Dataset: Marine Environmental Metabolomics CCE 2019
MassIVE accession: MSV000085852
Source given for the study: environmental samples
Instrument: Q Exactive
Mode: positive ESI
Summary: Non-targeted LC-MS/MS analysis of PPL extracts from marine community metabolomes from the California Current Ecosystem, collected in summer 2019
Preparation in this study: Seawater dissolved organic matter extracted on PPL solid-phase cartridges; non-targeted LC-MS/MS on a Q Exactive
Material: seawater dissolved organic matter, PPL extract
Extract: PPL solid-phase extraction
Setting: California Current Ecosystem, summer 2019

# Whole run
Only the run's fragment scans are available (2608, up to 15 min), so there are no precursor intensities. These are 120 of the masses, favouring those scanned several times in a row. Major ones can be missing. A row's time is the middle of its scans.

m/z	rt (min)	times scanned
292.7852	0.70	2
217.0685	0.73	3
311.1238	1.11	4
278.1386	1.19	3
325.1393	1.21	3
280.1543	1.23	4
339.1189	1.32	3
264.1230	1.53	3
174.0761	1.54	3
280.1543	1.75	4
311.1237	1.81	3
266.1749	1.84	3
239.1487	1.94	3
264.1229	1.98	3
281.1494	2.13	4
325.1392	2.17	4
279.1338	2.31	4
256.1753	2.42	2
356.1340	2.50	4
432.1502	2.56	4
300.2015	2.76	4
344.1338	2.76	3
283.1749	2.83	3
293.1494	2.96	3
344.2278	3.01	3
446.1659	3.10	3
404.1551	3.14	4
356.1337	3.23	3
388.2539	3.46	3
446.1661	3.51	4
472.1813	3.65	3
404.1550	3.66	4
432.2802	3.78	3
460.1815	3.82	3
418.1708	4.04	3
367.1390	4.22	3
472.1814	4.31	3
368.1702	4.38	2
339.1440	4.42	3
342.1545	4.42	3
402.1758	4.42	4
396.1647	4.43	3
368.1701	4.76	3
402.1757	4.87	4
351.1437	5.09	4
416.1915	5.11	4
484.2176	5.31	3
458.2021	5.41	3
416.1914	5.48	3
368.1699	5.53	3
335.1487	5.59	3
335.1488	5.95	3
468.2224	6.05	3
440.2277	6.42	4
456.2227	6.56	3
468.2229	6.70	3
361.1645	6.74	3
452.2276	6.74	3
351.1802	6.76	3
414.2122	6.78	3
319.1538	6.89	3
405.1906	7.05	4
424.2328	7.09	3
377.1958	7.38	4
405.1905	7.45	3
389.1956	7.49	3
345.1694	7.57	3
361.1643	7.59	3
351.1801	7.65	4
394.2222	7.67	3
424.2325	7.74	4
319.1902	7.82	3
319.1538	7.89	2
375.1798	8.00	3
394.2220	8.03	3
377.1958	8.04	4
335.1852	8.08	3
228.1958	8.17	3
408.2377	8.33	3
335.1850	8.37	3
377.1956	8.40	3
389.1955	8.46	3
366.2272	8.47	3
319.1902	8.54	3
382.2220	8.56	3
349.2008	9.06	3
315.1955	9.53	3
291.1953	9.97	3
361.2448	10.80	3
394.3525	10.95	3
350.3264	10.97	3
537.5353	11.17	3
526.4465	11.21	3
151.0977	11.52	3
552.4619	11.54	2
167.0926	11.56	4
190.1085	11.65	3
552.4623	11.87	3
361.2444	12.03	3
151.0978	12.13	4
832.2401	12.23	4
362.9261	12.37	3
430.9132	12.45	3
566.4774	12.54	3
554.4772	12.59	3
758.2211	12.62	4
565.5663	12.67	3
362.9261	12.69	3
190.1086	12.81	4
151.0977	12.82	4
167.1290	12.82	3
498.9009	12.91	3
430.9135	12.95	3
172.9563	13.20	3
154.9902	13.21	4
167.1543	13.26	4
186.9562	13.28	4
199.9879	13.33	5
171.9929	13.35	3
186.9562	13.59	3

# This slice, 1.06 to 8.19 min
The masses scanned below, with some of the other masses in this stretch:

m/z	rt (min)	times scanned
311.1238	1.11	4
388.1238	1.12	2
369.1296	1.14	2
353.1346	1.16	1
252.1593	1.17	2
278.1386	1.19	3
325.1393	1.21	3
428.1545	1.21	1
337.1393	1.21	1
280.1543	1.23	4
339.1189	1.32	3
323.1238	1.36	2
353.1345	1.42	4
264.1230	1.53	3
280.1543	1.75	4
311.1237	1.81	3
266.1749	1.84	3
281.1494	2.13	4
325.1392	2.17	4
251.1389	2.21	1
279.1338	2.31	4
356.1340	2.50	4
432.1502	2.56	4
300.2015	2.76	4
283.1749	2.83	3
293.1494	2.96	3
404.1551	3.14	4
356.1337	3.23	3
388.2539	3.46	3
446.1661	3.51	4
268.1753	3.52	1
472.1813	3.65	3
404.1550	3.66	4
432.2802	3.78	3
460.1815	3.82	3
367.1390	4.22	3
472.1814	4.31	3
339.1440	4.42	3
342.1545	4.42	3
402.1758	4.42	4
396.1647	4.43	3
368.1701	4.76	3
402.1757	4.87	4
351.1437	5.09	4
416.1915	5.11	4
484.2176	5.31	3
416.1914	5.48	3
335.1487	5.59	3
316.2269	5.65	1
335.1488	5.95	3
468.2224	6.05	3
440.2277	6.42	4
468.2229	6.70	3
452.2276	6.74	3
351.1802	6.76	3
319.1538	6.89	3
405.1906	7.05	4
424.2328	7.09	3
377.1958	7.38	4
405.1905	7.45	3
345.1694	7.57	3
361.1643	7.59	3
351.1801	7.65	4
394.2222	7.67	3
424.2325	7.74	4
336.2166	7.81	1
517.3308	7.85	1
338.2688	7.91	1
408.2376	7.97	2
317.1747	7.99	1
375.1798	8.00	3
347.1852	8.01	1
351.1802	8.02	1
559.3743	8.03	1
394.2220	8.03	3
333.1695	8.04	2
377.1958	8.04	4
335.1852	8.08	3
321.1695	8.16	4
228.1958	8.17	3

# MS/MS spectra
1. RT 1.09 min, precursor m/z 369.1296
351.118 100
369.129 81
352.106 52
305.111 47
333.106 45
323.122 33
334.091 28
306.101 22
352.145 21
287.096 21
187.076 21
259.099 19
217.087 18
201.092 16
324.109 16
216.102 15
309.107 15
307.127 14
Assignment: Tentative composition C16H21N2O8+. This scan alone may not settle the call.

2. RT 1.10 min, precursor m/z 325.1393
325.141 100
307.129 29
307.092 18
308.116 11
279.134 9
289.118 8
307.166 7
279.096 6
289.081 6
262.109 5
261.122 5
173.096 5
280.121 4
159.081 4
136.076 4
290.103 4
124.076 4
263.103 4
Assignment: C15H21N2O6+; most likely C15H20N2O6 as [M+H]+. No structure assigned. Estimated probability 0.74.
Assigned peaks: 124.076: C7H10NO+ | 136.076: C8H10NO+ (loss of C7H11NO5) | 159.081: C11H11O+ (loss of C4H10N2O5) | 173.096: C12H13O+ (loss of C3H8N2O5) | 262.109: C14H16NO4+ (loss of CH5NO2) | 263.103: C13H15N2O4+ (loss of C2H6O2) | 279.134: C14H19N2O4+ (loss of CH2O2) | 290.103: C15H16NO5+ (loss of H2O + NH3) | 307.129: C15H19N2O5+ (loss of H2O) | 325.141: C15H21N2O6+ precursor

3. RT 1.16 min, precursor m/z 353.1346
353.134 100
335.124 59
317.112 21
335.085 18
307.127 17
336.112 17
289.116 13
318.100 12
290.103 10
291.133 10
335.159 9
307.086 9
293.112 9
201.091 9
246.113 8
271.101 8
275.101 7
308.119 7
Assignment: Tentative composition C16H21N2O7+.

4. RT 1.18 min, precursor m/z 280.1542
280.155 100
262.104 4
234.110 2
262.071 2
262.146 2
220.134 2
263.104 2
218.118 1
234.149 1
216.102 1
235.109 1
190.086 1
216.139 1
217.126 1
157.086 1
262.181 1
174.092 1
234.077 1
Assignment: Composition C15H22NO4+; not identified further.

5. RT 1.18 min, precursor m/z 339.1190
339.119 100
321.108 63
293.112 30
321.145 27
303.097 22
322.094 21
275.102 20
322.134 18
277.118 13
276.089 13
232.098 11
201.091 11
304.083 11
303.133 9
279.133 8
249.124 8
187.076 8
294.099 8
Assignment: C15H19N2O7+; most likely C15H18N2O7 as [M+H]+. No structure assigned.

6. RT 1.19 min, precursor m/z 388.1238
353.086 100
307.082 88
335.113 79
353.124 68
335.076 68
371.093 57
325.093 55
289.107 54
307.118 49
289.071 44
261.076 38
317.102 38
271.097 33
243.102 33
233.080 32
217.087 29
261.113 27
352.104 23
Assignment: Composition C16H22NO10+; not identified further. Estimated probability 0.99.
Assigned peaks: 217.087: C13H13O3+ (loss of C3H9NO7) | 243.102: C15H15O3+ | 261.076: C14H13O5+ | 261.113: C15H17O4+ (loss of CH5NO6) | 289.071: C15H13O6+ | 307.082: C15H15O7+ | 325.093: C15H17O8+ (loss of CH5NO2) | 335.076: C16H15O8+ (loss of 2 H2O + NH3) | 352.104: C16H18NO8+ (loss of 2 H2O)

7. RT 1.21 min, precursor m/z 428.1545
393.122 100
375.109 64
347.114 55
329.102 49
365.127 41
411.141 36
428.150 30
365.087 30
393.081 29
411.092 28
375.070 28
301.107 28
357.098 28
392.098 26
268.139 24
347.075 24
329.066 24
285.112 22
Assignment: C19H26NO10+; most likely C19H22O10 as [M+NH4]+. No structure assigned.

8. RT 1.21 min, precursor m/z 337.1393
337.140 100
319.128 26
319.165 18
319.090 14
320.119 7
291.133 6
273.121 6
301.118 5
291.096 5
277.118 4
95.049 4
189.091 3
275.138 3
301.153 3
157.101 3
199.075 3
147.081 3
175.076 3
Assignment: Tentative composition C16H21N2O6+.

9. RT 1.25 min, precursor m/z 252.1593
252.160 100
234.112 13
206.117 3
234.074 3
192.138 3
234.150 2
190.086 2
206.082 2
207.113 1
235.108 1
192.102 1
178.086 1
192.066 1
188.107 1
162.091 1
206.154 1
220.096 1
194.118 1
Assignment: Tentative composition C14H22NO3+.

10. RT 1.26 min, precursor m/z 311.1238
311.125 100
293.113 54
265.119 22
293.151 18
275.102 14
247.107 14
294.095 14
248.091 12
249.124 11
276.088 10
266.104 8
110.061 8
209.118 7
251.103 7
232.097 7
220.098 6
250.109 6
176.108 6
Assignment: C14H19N2O6+; most likely C14H18N2O6 as [M+H]+. No structure assigned. Estimated probability 0.86.
Assigned peaks: 110.061: C6H8NO+ | 176.108: C11H14NO+ (loss of C3H5NO5) | 209.118: C12H17O3+ (loss of C2H2N2O3) | 220.098: C12H14NO3+ (loss of C2H5NO3) | 232.097: C13H14NO3+ (loss of CH5NO3) | 249.124: C13H17N2O3+ (loss of CH2O3) | 250.109: C13H16NO4+ (loss of CH3NO2) | 251.103: C12H15N2O4+ (loss of C2H4O2) | 265.119: C13H17N2O4+ (loss of CH2O2) | 276.088: C14H14NO5+ (loss of H2O + NH3) | 293.113: C14H17N2O5+ (loss of H2O) | 311.125: C14H19N2O6+ precursor

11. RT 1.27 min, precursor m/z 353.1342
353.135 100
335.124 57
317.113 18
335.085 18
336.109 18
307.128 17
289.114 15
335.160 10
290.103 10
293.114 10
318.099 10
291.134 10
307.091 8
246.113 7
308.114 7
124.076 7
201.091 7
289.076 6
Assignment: Tentative composition C16H21N2O7+. Estimated probability 0.75.
Assigned peaks: 124.076: C7H10NO+ | 201.091: C13H13O2+ (loss of C3H8N2O5) | 246.113: C14H16NO3+ (loss of C2H5NO4) | 290.103: C15H16NO5+ (loss of CH5NO2) | 291.134: C15H19N2O4+ (loss of CH2O3) | 293.114: C14H17N2O5+ (loss of C2H4O2) | 308.114: C15H18NO6+ (loss of CH3NO) | 335.124: C16H19N2O6+ (loss of H2O) | 336.109: C16H18NO7+ (loss of NH3) | 353.135: C16H21N2O7+ precursor

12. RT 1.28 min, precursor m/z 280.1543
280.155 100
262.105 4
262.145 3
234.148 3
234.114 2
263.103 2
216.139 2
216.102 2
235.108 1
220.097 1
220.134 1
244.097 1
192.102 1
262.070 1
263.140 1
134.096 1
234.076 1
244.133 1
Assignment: Composition C15H22NO4+; not identified further. Estimated probability 0.95.
Assigned peaks: 134.096: C9H12N+ (loss of C6H10O4) | 192.102: C11H14NO2+ (loss of C4H8O2) | 216.102: C13H14NO2+ | 216.139: C14H18NO+ (loss of CH2O2 + H2O) | 220.097: C12H14NO3+ (loss of C3H8O) | 220.134: C13H18NO2+ (loss of C2H4O2) | 234.114: C13H16NO3+ (loss of C2H6O) | 244.133: C15H18NO2+ (loss of 2 H2O) | 262.145: C15H20NO3+ (loss of H2O) | 280.155: C15H22NO4+ precursor

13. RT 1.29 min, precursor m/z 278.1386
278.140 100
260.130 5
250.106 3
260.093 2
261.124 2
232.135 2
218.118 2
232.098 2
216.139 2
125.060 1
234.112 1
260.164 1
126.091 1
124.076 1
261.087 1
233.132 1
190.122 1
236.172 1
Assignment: C15H20NO4+; most likely C15H19NO4 as [M+H]+. No structure assigned. Estimated probability 0.80.
Assigned peaks: 124.076: C7H10NO+ (loss of C8H10O3) | 125.060: C7H9O2+ (loss of C8H11NO2) | 126.091: C7H12NO+ (loss of C8H8O3) | 216.139: C14H18NO+ (loss of CH2O3) | 218.118: C13H16NO2+ (loss of C2H4O2) | 232.098: C13H14NO3+ (loss of C2H6O) | 232.135: C14H18NO2+ (loss of CH2O2) | 260.130: C15H18NO3+ (loss of H2O) | 278.140: C15H20NO4+ precursor

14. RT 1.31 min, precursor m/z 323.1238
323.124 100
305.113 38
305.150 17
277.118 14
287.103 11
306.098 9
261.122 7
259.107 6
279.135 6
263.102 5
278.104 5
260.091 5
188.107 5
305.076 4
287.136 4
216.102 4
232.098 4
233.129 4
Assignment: Composition C15H19N2O6+; not identified further.

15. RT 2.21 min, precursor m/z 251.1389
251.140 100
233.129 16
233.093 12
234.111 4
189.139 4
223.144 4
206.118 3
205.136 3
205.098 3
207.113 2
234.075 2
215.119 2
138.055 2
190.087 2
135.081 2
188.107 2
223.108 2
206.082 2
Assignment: Composition C13H19N2O3+; not identified further. Estimated probability 0.99.
Assigned peaks: 135.081: C9H11O+ (loss of C4H8N2O2) | 138.055: C7H8NO2+ (loss of C6H11NO) | 188.107: C12H14NO+ (loss of CH5NO2) | 189.139: C12H17N2+ (loss of CH2O3) | 190.087: C11H12NO2+ (loss of C2H7NO) | 205.098: C11H13N2O2+ (loss of C2H6O) | 206.082: C11H12NO3+ (loss of C2H7N) | 206.118: C12H16NO2+ (loss of CH3NO) | 207.113: C11H15N2O2+ (loss of C2H4O) | 215.119: C13H15N2O+ (loss of 2 H2O) | 223.108: C11H15N2O3+ (loss of C2H4) | 223.144: C12H19N2O2+ (loss of CO) | 233.129: C13H17N2O2+ (loss of H2O) | 251.140: C13H19N2O3+ precursor

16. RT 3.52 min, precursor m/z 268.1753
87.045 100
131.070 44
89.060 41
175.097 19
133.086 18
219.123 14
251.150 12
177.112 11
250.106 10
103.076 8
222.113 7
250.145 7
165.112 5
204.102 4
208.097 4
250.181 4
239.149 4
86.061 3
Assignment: C11H26NO6+; most likely C11H22O6 as [M+NH4]+. No structure assigned. Estimated probability 0.96.
Assigned peaks: 87.045: C4H7O2+ | 89.060: C4H9O2+ (loss of C7H17NO4) | 103.076: C5H11O2+ (loss of C6H15NO4) | 131.070: C6H11O3+ | 133.086: C6H13O3+ (loss of C5H13NO3) | 165.112: C7H17O4+ (loss of C4H9NO2) | 175.097: C8H15O4+ | 177.112: C8H17O4+ (loss of C3H9NO2) | 219.123: C10H19O5+ | 251.150: C11H23O6+ (loss of NH3)
Possible structures for C11H22O6 [M+NH4]+ (probability): methyl 3-[2-[2-(2-methoxyethoxy)ethoxy]ethoxy]propanoate, COCCOCCOCCOCCC(=O)OC: 12% | not listed: 88%

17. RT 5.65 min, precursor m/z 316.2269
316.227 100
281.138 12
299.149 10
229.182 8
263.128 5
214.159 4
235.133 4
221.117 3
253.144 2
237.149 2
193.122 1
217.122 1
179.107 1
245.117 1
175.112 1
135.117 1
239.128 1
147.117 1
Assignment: Small ions: 147.117 C11H15+, 135.117 C10H15+.

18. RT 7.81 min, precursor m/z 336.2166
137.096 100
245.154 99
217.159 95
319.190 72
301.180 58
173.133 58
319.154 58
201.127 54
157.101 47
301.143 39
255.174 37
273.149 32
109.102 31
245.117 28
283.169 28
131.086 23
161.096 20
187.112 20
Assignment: Composition C19H30NO4+; not identified further. Estimated probability 1.00.
Assigned peaks: 109.102: C8H13+ | 131.086: C10H11+ | 137.096: C9H13O+ (loss of C10H17NO3) | 157.101: C12H13+ (loss of C7H17NO4) | 161.096: C11H13O+ (loss of C8H17NO3) | 173.133: C13H17+ (loss of C6H13NO4) | 187.112: C13H15O+ (loss of C6H15NO3) | 201.127: C14H17O+ (loss of C5H13NO3) | 217.159: C15H21O+ (loss of C4H9NO3) | 245.154: C16H21O2+ (loss of C3H9NO2) | 255.174: C18H23O+ | 273.149: C17H21O3+ | 283.169: C19H23O2+ (loss of 2 H2O + NH3) | 301.180: C19H25O3+ (loss of H2O + NH3) | 319.190: C19H27O4+ (loss of NH3)

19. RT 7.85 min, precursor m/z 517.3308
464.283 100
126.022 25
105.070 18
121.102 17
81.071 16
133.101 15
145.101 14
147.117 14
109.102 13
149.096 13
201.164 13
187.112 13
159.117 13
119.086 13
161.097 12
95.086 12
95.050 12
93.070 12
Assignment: Likely Taurodeoxycholic acid, CC(CCC(=O)NCCS(=O)(=O)O)C1CCC2C3CCC4CC(O)CCC4(C)C3CC(O)C12C or a close isomer (C26H45NO6S, [M+NH4]+). Estimated probability 0.80. Class: Steroids and steroid derivatives.
Assigned peaks: 81.071: C6H9+ | 93.070: C7H9+ | 95.050: C6H7O+ | 95.086: C7H11+ | 105.070: C8H9+ | 109.102: C8H13+ | 119.086: C9H11+ | 121.102: C9H13+ | 126.022: C2H8NO3S+ | 133.101: C10H13+ | 147.117: C11H15+ | 149.096: C10H13O+ | 159.117: C12H15+ | 161.097: C11H13O+ | 187.112: C13H15O+ | 201.164: C15H21+ | 464.283: C26H42NO4S+ (loss of 2 H2O + NH3)
Possible structures for C26H45NO6S [M+NH4]+ (probability): Taurodeoxycholic acid, CC(CCC(=O)NCCS(=O)(=O)O)C1CCC2C3CCC4CC(O)CCC4(C)C3CC(O)C12C: 45% | CSCCC(NC(CO)C1(O)CCC2C3CCC4CC(O)CCC4(C)C3C(O)CC21C)C(=O)O: 7% | Taurochenodeoxycholic acid, CC(CCC(=O)NCCS(=O)(=O)O)C1CCC2C3C(O)CC4CC(O)CCC4(C)C3CCC12C: 4% | CC(CCC(=O)NCCS(=O)(=O)O)C1CCC2C1C(C)CC1C2C(O)CC2CC(O)CCC21C: 4% | not listed: 40%

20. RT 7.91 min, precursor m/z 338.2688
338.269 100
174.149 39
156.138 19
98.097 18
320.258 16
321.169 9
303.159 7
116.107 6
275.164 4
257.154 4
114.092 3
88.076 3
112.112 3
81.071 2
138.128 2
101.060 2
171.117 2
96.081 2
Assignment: C20H36NO3+; most likely C20H35NO3 as [M+H]+. No structure assigned. Estimated probability 0.84.
Assigned peaks: 81.071: C6H9+ | 88.076: C4H10NO+ | 96.081: C6H10N+ | 98.097: C6H12N+ | 101.060: C5H9O2+ | 112.112: C7H14N+ | 114.092: C6H12NO+ | 116.107: C6H14NO+ | 138.128: C9H16N+ | 156.138: C9H18NO+ (loss of C11H18O2) | 171.117: C13H15+ | 174.149: C9H20NO2+ (loss of C11H16O) | 320.258: C20H34NO2+ (loss of H2O) | 338.269: C20H36NO3+ precursor

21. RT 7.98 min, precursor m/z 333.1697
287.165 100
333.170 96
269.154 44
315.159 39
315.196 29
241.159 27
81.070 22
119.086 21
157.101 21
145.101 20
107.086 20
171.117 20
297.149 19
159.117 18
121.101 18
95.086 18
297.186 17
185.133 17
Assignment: Composition C19H25O5+; not identified further. Estimated probability 1.00.
Assigned peaks: 81.070: C6H9+ | 95.086: C7H11+ | 107.086: C8H11+ | 119.086: C9H11+ | 121.101: C9H13+ | 157.101: C12H13+ (loss of C7H12O5) | 159.117: C12H15+ (loss of C7H10O5) | 171.117: C13H15+ (loss of C6H10O5) | 185.133: C14H17+ (loss of C5H8O5) | 241.159: C17H21O+ (loss of C2H4O4) | 269.154: C18H21O2+ (loss of CH2O2 + H2O) | 287.165: C18H23O3+ (loss of CH2O2) | 297.149: C19H21O3+ (loss of 2 H2O) | 315.159: C19H23O4+ (loss of H2O) | 333.170: C19H25O5+ precursor

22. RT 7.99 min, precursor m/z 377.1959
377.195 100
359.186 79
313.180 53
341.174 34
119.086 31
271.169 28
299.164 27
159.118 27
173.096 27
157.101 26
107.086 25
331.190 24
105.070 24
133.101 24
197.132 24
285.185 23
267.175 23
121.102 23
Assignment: C21H29O6+; most likely C21H28O6 as [M+H]+. No structure assigned. Estimated probability 0.91. Class: Prenol lipids.
Assigned peaks: 105.070: C8H9+ | 107.086: C8H11+ | 119.086: C9H11+ | 121.102: C9H13+ | 133.101: C10H13+ | 157.101: C12H13+ | 159.118: C12H15+ | 173.096: C12H13O+ | 197.132: C15H17+ (loss of C6H12O6) | 267.175: C19H23O+ (loss of C2H6O5) | 271.169: C18H23O2+ (loss of C3H6O4) | 285.185: C19H25O2+ (loss of C2H4O4) | 299.164: C19H23O3+ (loss of C2H6O3) | 359.186: C21H27O5+ (loss of H2O) | 377.195: C21H29O6+ precursor

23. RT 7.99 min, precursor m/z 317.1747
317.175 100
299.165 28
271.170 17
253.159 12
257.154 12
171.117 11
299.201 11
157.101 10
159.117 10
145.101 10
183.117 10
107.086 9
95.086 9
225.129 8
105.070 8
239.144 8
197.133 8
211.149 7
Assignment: Composition C19H25O4+; not identified further. Estimated probability 1.00.
Assigned peaks: 95.086: C7H11+ | 105.070: C8H9+ | 107.086: C8H11+ | 157.101: C12H13+ (loss of C7H12O4) | 159.117: C12H15+ (loss of C7H10O4) | 171.117: C13H15+ (loss of C6H10O4) | 183.117: C14H15+ (loss of C5H10O4) | 197.133: C15H17+ (loss of C4H8O4) | 211.149: C16H19+ (loss of C3H6O4) | 225.129: C16H17O+ (loss of C3H8O3) | 239.144: C17H19O+ (loss of C2H6O3) | 253.159: C18H21O+ (loss of CH2O2 + H2O) | 257.154: C17H21O2+ (loss of C2H4O2) | 271.170: C18H23O2+ (loss of CH2O2) | 299.165: C19H23O3+ (loss of H2O) | 317.175: C19H25O4+ precursor

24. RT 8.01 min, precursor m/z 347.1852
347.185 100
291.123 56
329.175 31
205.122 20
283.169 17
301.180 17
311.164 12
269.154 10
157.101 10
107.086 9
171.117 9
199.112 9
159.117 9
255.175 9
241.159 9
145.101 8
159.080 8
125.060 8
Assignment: Composition C20H27O5+; not identified further. Estimated probability 1.00.
Assigned peaks: 107.086: C8H11+ | 125.060: C7H9O2+ | 157.101: C12H13+ (loss of C8H14O5) | 159.080: C11H11O+ (loss of C9H16O4) | 159.117: C12H15+ (loss of C8H12O5) | 171.117: C13H15+ (loss of C7H12O5) | 199.112: C14H15O+ (loss of C6H12O4) | 205.122: C13H17O2+ (loss of C7H10O3) | 241.159: C17H21O+ (loss of C3H6O4) | 255.175: C18H23O+ (loss of C2H4O4) | 269.154: C18H21O2+ (loss of C2H6O3) | 283.169: C19H23O2+ (loss of CH2O2 + H2O) | 291.123: C16H19O5+ (loss of C4H8) | 301.180: C19H25O3+ (loss of CH2O2) | 311.164: C20H23O3+ (loss of 2 H2O) | 329.175: C20H25O4+ (loss of H2O) | 347.185: C20H27O5+ precursor

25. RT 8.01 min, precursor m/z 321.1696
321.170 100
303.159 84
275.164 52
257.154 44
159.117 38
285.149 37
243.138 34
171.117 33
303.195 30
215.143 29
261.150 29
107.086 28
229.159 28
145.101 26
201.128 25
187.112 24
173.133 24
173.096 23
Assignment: C18H25O5+; most likely C18H24O5 as [M+H]+. No structure assigned. Estimated probability 0.89.
Assigned peaks: 107.086: C8H11+ | 159.117: C12H15+ (loss of C6H10O5) | 171.117: C13H15+ (loss of C5H10O5) | 173.096: C12H13O+ (loss of C6H12O4) | 173.133: C13H17+ (loss of C5H8O5) | 187.112: C13H15O+ (loss of C5H10O4) | 201.128: C14H17O+ (loss of C4H8O4) | 215.143: C15H19O+ (loss of C3H6O4) | 229.159: C16H21O+ (loss of C2H4O4) | 243.138: C16H19O2+ (loss of C2H6O3) | 257.154: C17H21O2+ (loss of CH2O2 + H2O) | 261.150: C16H21O3+ (loss of C2H4O2) | 275.164: C17H23O3+ (loss of CH2O2) | 285.149: C18H21O3+ (loss of 2 H2O) | 303.159: C18H23O4+ (loss of H2O) | 321.170: C18H25O5+ precursor

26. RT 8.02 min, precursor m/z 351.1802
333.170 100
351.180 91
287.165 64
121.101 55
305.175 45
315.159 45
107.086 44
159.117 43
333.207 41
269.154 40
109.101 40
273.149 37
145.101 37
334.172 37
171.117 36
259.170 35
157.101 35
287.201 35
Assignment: Composition C19H27O6+; not identified further. Estimated probability 1.00.
Assigned peaks: 107.086: C8H11+ | 109.101: C8H13+ | 121.101: C9H13+ | 157.101: C12H13+ (loss of C7H14O6) | 159.117: C12H15+ (loss of C7H12O6) | 171.117: C13H15+ (loss of C6H12O6) | 259.170: C17H23O2+ (loss of C2H4O4) | 269.154: C18H21O2+ | 273.149: C17H21O3+ (loss of C2H6O3) | 287.165: C18H23O3+ (loss of CH2O2 + H2O) | 305.175: C18H25O4+ (loss of CH2O2) | 315.159: C19H23O4+ (loss of 2 H2O) | 333.170: C19H25O5+ (loss of H2O) | 351.180: C19H27O6+ precursor

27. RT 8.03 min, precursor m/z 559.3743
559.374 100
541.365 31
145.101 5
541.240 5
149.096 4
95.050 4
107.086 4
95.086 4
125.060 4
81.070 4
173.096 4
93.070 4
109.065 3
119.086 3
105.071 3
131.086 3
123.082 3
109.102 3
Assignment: Tentative composition C32H51N2O6+. Estimated probability 0.59.
Assigned peaks: 81.070: C6H9+ | 93.070: C7H9+ | 95.050: C6H7O+ | 95.086: C7H11+ | 105.071: C8H9+ | 107.086: C8H11+ | 109.065: C7H9O+ | 109.102: C8H13+ | 119.086: C9H11+ | 123.082: C8H11O+ | 125.060: C7H9O2+ | 131.086: C10H11+ | 149.096: C10H13O+ | 173.096: C12H13O+ | 541.365: C32H49N2O5+ (loss of H2O) | 559.374: C32H51N2O6+ precursor

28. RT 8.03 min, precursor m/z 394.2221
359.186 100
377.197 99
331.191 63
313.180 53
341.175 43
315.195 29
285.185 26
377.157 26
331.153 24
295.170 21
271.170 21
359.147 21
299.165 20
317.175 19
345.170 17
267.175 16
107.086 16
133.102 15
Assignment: Comes out with scan 22, and together they fit one molecule, C21H28O6, as [M+H]+ there and [M+NH4]+ here. The ion is then C21H32NO6+.
Assigned peaks: 107.086: C8H11+ | 133.102: C10H13+ | 267.175: C19H23O+ | 271.170: C18H23O2+ (loss of C3H9NO4) | 285.185: C19H25O2+ (loss of C2H7NO4) | 295.170: C20H23O2+ | 299.165: C19H23O3+ | 313.180: C20H25O3+ | 317.175: C19H25O4+ (loss of C2H7NO2) | 331.191: C20H27O4+ (loss of CH5NO2) | 341.175: C21H25O4+ (loss of 2 H2O + NH3) | 345.170: C20H25O5+ | 359.186: C21H27O5+ (loss of H2O + NH3) | 377.197: C21H29O6+ (loss of NH3)

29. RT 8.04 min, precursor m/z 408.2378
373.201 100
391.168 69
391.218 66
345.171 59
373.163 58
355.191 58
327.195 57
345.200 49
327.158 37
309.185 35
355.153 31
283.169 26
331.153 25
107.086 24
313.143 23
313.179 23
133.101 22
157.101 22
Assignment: C22H34NO6+; most likely C22H30O6 as [M+NH4]+. No structure assigned. Estimated probability 0.96.
Assigned peaks: 107.086: C8H11+ | 133.101: C10H13+ | 157.101: C12H13+ | 283.169: C19H23O2+ | 309.185: C21H25O2+ | 345.171: C20H25O5+ | 355.191: C22H27O4+ (loss of 2 H2O + NH3) | 373.201: C22H29O5+ (loss of H2O + NH3)

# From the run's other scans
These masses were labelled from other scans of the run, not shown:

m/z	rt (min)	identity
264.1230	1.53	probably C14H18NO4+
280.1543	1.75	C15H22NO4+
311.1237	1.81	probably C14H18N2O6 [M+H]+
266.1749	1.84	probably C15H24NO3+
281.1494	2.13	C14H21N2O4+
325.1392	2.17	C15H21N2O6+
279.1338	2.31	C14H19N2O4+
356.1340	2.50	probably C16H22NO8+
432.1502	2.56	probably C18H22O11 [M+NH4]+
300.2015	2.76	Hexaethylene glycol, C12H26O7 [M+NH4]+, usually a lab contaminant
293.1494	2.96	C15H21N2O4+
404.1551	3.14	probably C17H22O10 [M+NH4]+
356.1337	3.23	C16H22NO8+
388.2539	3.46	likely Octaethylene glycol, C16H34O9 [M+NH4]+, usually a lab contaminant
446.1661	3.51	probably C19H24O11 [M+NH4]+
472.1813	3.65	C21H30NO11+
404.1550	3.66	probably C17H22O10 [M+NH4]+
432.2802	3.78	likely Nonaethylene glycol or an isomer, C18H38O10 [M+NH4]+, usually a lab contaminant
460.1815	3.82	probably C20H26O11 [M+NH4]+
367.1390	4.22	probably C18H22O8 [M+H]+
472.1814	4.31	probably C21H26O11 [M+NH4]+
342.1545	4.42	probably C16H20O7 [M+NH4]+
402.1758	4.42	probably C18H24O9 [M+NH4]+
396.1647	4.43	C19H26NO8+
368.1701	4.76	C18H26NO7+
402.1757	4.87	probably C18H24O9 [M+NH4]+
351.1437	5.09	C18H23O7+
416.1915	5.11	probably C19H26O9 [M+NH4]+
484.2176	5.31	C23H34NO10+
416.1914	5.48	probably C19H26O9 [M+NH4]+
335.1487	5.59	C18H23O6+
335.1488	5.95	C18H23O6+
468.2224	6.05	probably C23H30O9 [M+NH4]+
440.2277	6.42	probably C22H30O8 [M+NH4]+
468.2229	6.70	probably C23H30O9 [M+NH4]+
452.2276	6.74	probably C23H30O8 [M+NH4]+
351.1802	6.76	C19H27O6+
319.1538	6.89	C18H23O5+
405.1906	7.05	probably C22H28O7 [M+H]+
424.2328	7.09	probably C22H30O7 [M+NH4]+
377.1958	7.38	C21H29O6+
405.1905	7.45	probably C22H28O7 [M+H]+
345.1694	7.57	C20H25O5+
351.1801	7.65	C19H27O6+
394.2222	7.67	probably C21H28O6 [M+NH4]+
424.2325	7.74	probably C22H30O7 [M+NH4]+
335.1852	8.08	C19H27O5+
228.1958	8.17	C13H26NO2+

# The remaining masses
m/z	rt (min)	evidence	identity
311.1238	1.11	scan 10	probably C14H18N2O6 [M+H]+
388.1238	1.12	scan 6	C16H22NO10+
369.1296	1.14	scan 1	tentatively C16H21N2O8+
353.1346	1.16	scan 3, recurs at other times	tentatively C16H21N2O7+ (perhaps background, or a peak's tail)
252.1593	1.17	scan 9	tentatively C14H22NO3+
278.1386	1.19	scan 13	probably C15H19NO4 [M+H]+
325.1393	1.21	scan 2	probably C15H20N2O6 [M+H]+
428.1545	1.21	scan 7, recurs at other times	probably C19H22O10 [M+NH4]+ (perhaps background, or a peak's tail)
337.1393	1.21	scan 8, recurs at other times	tentatively C16H21N2O6+ (perhaps background, or a peak's tail)
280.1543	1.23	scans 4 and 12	probably C15H22NO4+
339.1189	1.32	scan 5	probably C15H18N2O7 [M+H]+
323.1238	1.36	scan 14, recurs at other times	probably C15H19N2O6+ (perhaps background, or a peak's tail)
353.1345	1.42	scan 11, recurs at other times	tentatively C16H21N2O7+ (perhaps background, or a peak's tail)
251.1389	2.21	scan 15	C13H19N2O3+
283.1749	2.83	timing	probably [M+H]+ of the molecule that gives 300.2015 (Hexaethylene glycol), usually a lab contaminant
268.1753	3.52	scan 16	probably C11H22O6 [M+NH4]+
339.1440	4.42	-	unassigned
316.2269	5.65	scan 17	unassigned
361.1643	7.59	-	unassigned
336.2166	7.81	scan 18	C19H30NO4+
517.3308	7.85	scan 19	likely Taurodeoxycholic acid or an isomer, C26H45NO6S [M+NH4]+
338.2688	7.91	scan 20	probably C20H35NO3 [M+H]+
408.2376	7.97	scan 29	probably C22H30O6 [M+NH4]+
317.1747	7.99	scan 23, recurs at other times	C19H25O4+ (perhaps background, or a peak's tail)
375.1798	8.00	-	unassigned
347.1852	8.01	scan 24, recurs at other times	C20H27O5+ (perhaps background, or a peak's tail)
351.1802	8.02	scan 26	C19H27O6+
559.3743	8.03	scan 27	tentatively C32H51N2O6+
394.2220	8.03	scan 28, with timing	probably [M+NH4]+ of the molecule that gives 377.1958 (C21H28O6)
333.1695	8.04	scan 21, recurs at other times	C19H25O5+ (perhaps background, or a peak's tail)
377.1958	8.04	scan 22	probably C21H28O6 [M+H]+
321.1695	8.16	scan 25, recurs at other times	probably C18H24O5 [M+H]+ (perhaps background, or a peak's tail)

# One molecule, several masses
- At 2.76 min, 2 masses probably come from one molecule, Hexaethylene glycol (C12H26O7), usually a lab contaminant: 300.2015 [M+NH4]+ and 283.1749 [M+H]+.
- At 8.04 min, 2 masses probably come from one molecule, C21H28O6: 377.1958 [M+H]+ and 394.2220 [M+NH4]+.